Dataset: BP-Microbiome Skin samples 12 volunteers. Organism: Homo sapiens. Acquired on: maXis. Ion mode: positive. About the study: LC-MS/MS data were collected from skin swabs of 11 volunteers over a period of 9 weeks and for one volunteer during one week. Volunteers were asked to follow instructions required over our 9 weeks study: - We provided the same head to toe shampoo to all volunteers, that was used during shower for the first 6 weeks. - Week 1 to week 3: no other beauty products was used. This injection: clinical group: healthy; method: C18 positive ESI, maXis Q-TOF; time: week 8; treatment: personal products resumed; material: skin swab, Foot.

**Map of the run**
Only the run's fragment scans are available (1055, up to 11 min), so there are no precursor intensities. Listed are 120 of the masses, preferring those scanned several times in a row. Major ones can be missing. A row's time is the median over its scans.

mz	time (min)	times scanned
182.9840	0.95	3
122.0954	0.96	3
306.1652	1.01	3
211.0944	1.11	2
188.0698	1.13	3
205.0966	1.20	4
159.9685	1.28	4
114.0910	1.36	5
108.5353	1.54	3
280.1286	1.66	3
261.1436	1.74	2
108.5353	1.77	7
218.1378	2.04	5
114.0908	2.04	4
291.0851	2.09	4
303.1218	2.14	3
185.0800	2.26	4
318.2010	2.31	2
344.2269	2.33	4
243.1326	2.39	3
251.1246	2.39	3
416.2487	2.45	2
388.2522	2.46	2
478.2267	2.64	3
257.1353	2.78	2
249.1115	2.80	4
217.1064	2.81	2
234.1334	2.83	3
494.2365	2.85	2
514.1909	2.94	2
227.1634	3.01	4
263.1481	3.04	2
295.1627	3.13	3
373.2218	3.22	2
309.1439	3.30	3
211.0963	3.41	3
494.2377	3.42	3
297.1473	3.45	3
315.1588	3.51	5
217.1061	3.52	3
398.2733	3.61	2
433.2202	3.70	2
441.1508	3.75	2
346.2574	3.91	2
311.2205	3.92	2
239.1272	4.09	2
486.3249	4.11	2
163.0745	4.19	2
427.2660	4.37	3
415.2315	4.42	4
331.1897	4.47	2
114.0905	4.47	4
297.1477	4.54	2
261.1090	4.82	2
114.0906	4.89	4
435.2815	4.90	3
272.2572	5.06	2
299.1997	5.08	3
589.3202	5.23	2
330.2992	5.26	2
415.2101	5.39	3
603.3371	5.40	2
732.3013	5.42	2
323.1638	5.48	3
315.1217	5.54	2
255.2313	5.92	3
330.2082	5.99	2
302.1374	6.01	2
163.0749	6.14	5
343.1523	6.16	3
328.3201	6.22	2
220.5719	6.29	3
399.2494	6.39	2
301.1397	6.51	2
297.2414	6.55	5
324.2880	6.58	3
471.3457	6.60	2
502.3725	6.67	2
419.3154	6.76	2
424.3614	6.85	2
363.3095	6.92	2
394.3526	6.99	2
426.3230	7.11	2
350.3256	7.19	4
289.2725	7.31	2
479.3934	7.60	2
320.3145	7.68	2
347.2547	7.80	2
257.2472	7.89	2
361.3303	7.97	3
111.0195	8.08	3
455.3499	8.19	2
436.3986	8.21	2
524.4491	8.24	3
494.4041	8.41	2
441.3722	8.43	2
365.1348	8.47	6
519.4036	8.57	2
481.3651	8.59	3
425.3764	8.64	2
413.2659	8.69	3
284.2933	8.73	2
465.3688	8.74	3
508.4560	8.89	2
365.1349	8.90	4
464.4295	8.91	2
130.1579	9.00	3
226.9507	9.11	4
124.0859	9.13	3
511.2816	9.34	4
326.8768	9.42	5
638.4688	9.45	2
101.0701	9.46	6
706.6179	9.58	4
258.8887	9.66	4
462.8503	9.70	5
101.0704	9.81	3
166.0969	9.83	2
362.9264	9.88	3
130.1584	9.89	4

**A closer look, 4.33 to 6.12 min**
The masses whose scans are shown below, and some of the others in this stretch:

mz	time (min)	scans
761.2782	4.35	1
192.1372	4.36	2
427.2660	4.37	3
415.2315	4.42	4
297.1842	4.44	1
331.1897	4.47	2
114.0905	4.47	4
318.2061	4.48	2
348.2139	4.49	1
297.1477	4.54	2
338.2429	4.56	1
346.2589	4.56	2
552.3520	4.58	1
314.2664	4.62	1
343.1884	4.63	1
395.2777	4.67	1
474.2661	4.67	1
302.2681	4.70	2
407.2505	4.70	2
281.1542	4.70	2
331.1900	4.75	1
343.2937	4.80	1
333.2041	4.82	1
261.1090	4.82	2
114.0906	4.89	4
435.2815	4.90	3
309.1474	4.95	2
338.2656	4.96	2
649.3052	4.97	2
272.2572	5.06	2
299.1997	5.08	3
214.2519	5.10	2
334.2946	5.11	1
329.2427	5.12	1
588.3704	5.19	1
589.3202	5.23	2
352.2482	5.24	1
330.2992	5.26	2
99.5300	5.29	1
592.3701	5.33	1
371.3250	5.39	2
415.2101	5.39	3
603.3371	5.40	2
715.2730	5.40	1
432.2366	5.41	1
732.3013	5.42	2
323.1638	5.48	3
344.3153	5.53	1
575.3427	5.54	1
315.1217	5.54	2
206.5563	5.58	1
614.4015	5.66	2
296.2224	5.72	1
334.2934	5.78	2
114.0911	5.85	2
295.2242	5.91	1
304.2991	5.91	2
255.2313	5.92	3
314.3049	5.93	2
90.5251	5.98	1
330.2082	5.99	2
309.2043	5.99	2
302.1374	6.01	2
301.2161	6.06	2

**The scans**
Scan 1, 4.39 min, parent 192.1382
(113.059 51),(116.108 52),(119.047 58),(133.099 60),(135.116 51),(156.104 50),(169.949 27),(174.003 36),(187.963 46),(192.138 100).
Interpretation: Tentative composition C12H18NO+. Much of the strong signal is not assigned to this ion.

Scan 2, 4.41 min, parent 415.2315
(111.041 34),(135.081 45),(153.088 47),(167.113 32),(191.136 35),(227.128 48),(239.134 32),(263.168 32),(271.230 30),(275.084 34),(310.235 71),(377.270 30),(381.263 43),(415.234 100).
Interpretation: Tentative composition C21H35O8+. This ion alone may not settle the call. Much of the strong signal is not assigned to this ion.

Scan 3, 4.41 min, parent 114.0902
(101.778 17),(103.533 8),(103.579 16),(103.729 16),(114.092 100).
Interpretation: Tentative composition C6H12NO+. This scan alone may not settle the call.

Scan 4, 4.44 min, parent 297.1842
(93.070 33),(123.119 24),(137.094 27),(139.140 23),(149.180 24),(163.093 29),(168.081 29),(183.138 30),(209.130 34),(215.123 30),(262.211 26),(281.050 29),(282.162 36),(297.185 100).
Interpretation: Fragments with one fitting formula: 93.070 C7H9+.

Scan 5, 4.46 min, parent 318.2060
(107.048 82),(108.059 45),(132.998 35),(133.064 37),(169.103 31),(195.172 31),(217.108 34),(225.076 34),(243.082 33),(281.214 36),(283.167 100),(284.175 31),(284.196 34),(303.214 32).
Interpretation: Tentative composition C19H28NO3+. Much of the strong signal is not assigned to this ion.

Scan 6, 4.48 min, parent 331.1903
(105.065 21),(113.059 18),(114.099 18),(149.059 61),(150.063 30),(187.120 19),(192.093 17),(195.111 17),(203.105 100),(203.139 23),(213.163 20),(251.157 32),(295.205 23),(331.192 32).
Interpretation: Tentative composition C20H27O4+. Much of the strong signal is not assigned to this ion.

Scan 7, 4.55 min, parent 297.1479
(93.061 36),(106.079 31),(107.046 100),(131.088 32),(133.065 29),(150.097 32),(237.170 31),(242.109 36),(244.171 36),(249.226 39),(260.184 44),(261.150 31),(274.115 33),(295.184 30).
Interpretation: Composition C19H21O3+; not identified further. This scan alone may not settle the call. Much of the strong signal is not assigned to this ion.

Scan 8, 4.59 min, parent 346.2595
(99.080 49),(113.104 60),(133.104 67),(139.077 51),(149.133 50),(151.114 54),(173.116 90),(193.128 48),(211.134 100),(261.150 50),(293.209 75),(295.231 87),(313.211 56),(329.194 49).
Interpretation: Tentative composition C18H36NO5+. This scan alone may not settle the call. Much of the strong signal is not assigned to this ion.

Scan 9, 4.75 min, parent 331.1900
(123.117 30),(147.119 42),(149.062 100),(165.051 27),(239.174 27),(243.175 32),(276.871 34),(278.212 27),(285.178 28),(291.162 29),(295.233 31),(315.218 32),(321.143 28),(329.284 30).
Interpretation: Tentative composition C20H27O4+. Much of the strong signal is not assigned to this ion.

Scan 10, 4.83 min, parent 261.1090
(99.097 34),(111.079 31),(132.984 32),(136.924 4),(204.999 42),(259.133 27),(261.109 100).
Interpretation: Tentative composition C13H18NaO4+. This ion alone may not settle the call. Much of the strong signal is not assigned to this ion.

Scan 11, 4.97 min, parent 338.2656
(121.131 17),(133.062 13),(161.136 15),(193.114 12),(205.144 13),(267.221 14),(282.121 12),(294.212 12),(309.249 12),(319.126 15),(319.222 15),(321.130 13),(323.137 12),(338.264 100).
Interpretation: Composition C18H37NNaO3+; not identified further. This ion alone may not settle the call.

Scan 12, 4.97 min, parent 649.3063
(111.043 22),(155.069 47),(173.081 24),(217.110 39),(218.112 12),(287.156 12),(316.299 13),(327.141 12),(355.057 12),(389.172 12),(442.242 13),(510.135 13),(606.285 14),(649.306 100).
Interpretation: Tentative composition C30H49O15+. This ion alone may not settle the call.

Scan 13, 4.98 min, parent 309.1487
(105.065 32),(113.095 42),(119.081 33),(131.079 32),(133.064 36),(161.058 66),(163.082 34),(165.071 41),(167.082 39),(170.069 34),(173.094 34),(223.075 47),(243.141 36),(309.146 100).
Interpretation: Tentative composition C20H21O3+. Much of the strong signal is not assigned to this ion.

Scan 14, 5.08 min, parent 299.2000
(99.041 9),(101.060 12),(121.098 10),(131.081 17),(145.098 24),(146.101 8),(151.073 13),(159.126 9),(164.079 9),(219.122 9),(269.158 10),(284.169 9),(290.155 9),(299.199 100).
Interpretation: Tentative composition C20H27O2+. This scan alone may not settle the call.

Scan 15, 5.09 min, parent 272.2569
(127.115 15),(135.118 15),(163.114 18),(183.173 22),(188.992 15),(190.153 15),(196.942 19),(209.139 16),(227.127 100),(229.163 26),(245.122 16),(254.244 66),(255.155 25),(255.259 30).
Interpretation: Composition C16H34NO2+; not identified further. This scan alone may not settle the call. Much of the strong signal is not assigned to this ion.

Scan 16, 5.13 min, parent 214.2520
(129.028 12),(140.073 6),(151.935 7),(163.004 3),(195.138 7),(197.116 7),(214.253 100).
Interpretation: Tentative composition C14H32N+. This scan alone may not settle the call.

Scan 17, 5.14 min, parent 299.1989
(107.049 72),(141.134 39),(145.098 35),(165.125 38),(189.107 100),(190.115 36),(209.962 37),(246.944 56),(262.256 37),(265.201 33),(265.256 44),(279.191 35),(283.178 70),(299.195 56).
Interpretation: Neutral losses: HF to 279.191.

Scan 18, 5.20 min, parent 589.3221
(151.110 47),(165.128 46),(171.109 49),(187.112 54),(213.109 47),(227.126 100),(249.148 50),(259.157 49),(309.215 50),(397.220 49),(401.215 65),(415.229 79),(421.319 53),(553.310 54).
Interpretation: Tentative composition C29H49O12+. This ion alone may not settle the call.

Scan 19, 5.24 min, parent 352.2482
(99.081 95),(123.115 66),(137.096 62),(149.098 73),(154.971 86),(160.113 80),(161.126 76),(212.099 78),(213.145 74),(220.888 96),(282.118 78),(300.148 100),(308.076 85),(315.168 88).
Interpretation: Tentative composition C20H34NO4+. Much of the strong signal is not assigned to this ion.

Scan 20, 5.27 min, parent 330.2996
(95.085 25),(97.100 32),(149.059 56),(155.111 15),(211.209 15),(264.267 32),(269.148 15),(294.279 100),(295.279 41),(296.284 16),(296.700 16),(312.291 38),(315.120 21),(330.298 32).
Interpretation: Tentative composition C19H40NO3+.

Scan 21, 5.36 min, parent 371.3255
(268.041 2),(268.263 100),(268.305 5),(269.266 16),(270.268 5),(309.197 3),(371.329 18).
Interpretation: Tentative composition C21H43N2O3+. This scan alone may not settle the call. Confidence 0.82.
Peak formulas, by exact mass:
  268.263 C17H34NO+
  371.329 C21H43N2O3+ precursor

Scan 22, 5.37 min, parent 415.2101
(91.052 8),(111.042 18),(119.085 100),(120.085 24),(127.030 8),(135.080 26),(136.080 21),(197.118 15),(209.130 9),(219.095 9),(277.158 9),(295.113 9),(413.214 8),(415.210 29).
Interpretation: Ion C22H32NaO6+, likely [M+Na]+ of C22H32O6; structure open. Confidence 0.82.
Possible structures for C22H32O6 [M+Na]+ (probability):
  CC(=O)OCC(=CC(=O)O)CCC1C(C=O)=CC(O)C2C(C)(C)CCCC12C, p=37%
  something else, p=63%
Peak formulas, by exact mass:
  111.042 C4H8NaO2+
  119.085 C9H11+
  135.080 C9H11O+
  197.118 C11H17O3+
  295.113 C13H20NaO6+
  415.210 C22H32NaO6+ precursor

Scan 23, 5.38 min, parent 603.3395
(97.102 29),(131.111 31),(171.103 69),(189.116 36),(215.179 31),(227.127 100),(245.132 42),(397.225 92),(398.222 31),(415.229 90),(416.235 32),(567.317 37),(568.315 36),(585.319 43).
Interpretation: Tentative composition C30H51O12+. This scan alone may not settle the call. Much of the strong signal is not assigned to this ion.

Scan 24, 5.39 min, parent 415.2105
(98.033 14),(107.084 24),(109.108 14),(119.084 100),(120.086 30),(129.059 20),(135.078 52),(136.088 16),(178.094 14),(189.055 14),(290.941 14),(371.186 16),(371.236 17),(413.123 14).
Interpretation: Ion C22H32NaO6+, likely [M+Na]+ of C22H32O6; structure open. Confidence 0.78.
Possible structures for C22H32O6 [M+Na]+ (probability):
  CC(=O)OCC(=CC(=O)O)CCC1C(C=O)=CC(O)C2C(C)(C)CCCC12C, p=43%
  something else, p=57%
Peak formulas, by exact mass:
  135.078 C7H12NaO+
  189.055 C11H9O3+

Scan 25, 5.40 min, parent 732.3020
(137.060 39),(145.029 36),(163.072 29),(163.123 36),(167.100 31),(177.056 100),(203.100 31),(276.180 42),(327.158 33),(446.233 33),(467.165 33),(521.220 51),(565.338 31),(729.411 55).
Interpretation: Tentative composition C40H46NO12+. This ion alone may not settle the call. Confidence 0.80.
Peak formulas, by exact mass:
  137.060 C8H9O2+
  145.029 C9H5O2+
  177.056 C10H9O3+
  276.180 C13H26NO5+
  327.158 C20H23O4+
  446.233 C28H32NO4+

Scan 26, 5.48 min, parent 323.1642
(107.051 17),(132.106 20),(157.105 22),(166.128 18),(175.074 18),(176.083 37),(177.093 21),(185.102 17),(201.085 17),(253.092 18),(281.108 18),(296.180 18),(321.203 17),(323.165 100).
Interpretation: Composition C21H23O3+; not identified further. This scan alone may not settle the call. Much of the strong signal is not assigned to this ion.

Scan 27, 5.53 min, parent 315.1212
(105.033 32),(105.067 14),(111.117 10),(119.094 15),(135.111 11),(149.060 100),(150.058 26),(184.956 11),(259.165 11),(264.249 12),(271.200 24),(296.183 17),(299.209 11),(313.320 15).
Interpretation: [M+H]+ of C18H18O5, probably Diethylene glycol dibenzoate, O=C(OCCOCCOC(=O)c1ccccc1)c1ccccc1.

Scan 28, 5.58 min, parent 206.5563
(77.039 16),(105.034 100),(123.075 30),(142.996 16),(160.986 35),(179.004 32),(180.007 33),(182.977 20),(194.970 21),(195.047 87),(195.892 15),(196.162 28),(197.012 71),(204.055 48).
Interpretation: No confident match or formula.

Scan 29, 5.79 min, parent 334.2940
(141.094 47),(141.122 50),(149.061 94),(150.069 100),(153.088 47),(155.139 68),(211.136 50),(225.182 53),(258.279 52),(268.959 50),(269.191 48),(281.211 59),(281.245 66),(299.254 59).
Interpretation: Tentative composition C18H40NO4+. This scan alone may not settle the call. Much of the strong signal is not assigned to this ion.

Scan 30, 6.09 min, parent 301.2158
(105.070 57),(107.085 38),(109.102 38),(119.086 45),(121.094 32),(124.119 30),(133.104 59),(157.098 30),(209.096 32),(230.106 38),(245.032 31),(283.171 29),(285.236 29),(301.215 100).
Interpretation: Tentative composition C20H29O2+. Much of the strong signal is not assigned to this ion.

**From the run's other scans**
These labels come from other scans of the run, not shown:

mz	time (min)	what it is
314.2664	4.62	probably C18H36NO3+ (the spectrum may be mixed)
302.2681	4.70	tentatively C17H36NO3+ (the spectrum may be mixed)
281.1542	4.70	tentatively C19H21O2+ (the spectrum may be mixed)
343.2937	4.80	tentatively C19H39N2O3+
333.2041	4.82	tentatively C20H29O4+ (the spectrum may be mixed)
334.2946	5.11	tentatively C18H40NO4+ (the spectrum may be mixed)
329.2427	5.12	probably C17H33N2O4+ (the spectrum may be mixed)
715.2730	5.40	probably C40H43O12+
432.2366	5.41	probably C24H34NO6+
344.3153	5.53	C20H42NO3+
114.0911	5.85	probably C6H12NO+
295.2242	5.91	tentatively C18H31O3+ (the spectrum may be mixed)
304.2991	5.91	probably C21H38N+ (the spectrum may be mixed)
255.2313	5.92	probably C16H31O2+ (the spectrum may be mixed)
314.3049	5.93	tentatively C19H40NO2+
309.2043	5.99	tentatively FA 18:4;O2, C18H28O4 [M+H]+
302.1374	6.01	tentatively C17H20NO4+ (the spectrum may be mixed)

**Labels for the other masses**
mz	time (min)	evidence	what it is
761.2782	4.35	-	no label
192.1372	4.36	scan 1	tentatively C12H18NO+ (the spectrum may be mixed)
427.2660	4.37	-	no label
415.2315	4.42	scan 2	tentatively C21H35O8+ (the spectrum may be mixed)
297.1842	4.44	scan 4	no label
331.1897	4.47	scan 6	tentatively C20H27O4+ (the spectrum may be mixed)
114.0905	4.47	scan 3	tentatively C6H12NO+
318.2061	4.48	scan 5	tentatively C19H28NO3+ (the spectrum may be mixed)
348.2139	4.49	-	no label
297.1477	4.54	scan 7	probably C19H21O3+ (the spectrum may be mixed)
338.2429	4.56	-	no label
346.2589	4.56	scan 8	tentatively C18H36NO5+ (the spectrum may be mixed)
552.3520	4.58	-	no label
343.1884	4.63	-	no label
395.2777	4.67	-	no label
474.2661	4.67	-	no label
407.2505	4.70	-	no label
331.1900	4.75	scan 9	tentatively C20H27O4+ (the spectrum may be mixed)
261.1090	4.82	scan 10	tentatively C13H18NaO4+ (the spectrum may be mixed)
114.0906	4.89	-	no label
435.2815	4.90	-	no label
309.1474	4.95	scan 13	tentatively C20H21O3+ (the spectrum may be mixed)
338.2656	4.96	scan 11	probably C18H37NNaO3+
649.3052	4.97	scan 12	tentatively C30H49O15+
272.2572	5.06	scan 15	probably C16H34NO2+ (the spectrum may be mixed)
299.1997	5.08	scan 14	tentatively C20H27O2+
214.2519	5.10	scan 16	tentatively C14H32N+
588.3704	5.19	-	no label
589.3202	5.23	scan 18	tentatively C29H49O12+
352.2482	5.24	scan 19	tentatively C20H34NO4+ (the spectrum may be mixed)
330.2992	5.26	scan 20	tentatively C19H40NO3+
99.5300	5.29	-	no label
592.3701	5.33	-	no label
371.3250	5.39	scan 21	tentatively C21H43N2O3+
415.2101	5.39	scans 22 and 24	probably C22H32O6 [M+Na]+
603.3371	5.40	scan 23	tentatively C30H51O12+ (the spectrum may be mixed)
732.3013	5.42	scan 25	tentatively C40H46NO12+
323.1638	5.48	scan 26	probably C21H23O3+ (the spectrum may be mixed)
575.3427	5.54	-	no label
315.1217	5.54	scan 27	likely Diethylene glycol dibenzoate, C18H18O5 [M+H]+, usually a lab contaminant
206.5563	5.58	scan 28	no label
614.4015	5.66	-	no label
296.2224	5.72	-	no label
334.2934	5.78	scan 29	tentatively C18H40NO4+ (the spectrum may be mixed)
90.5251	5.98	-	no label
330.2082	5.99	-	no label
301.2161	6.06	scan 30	tentatively C20H29O2+ (the spectrum may be mixed)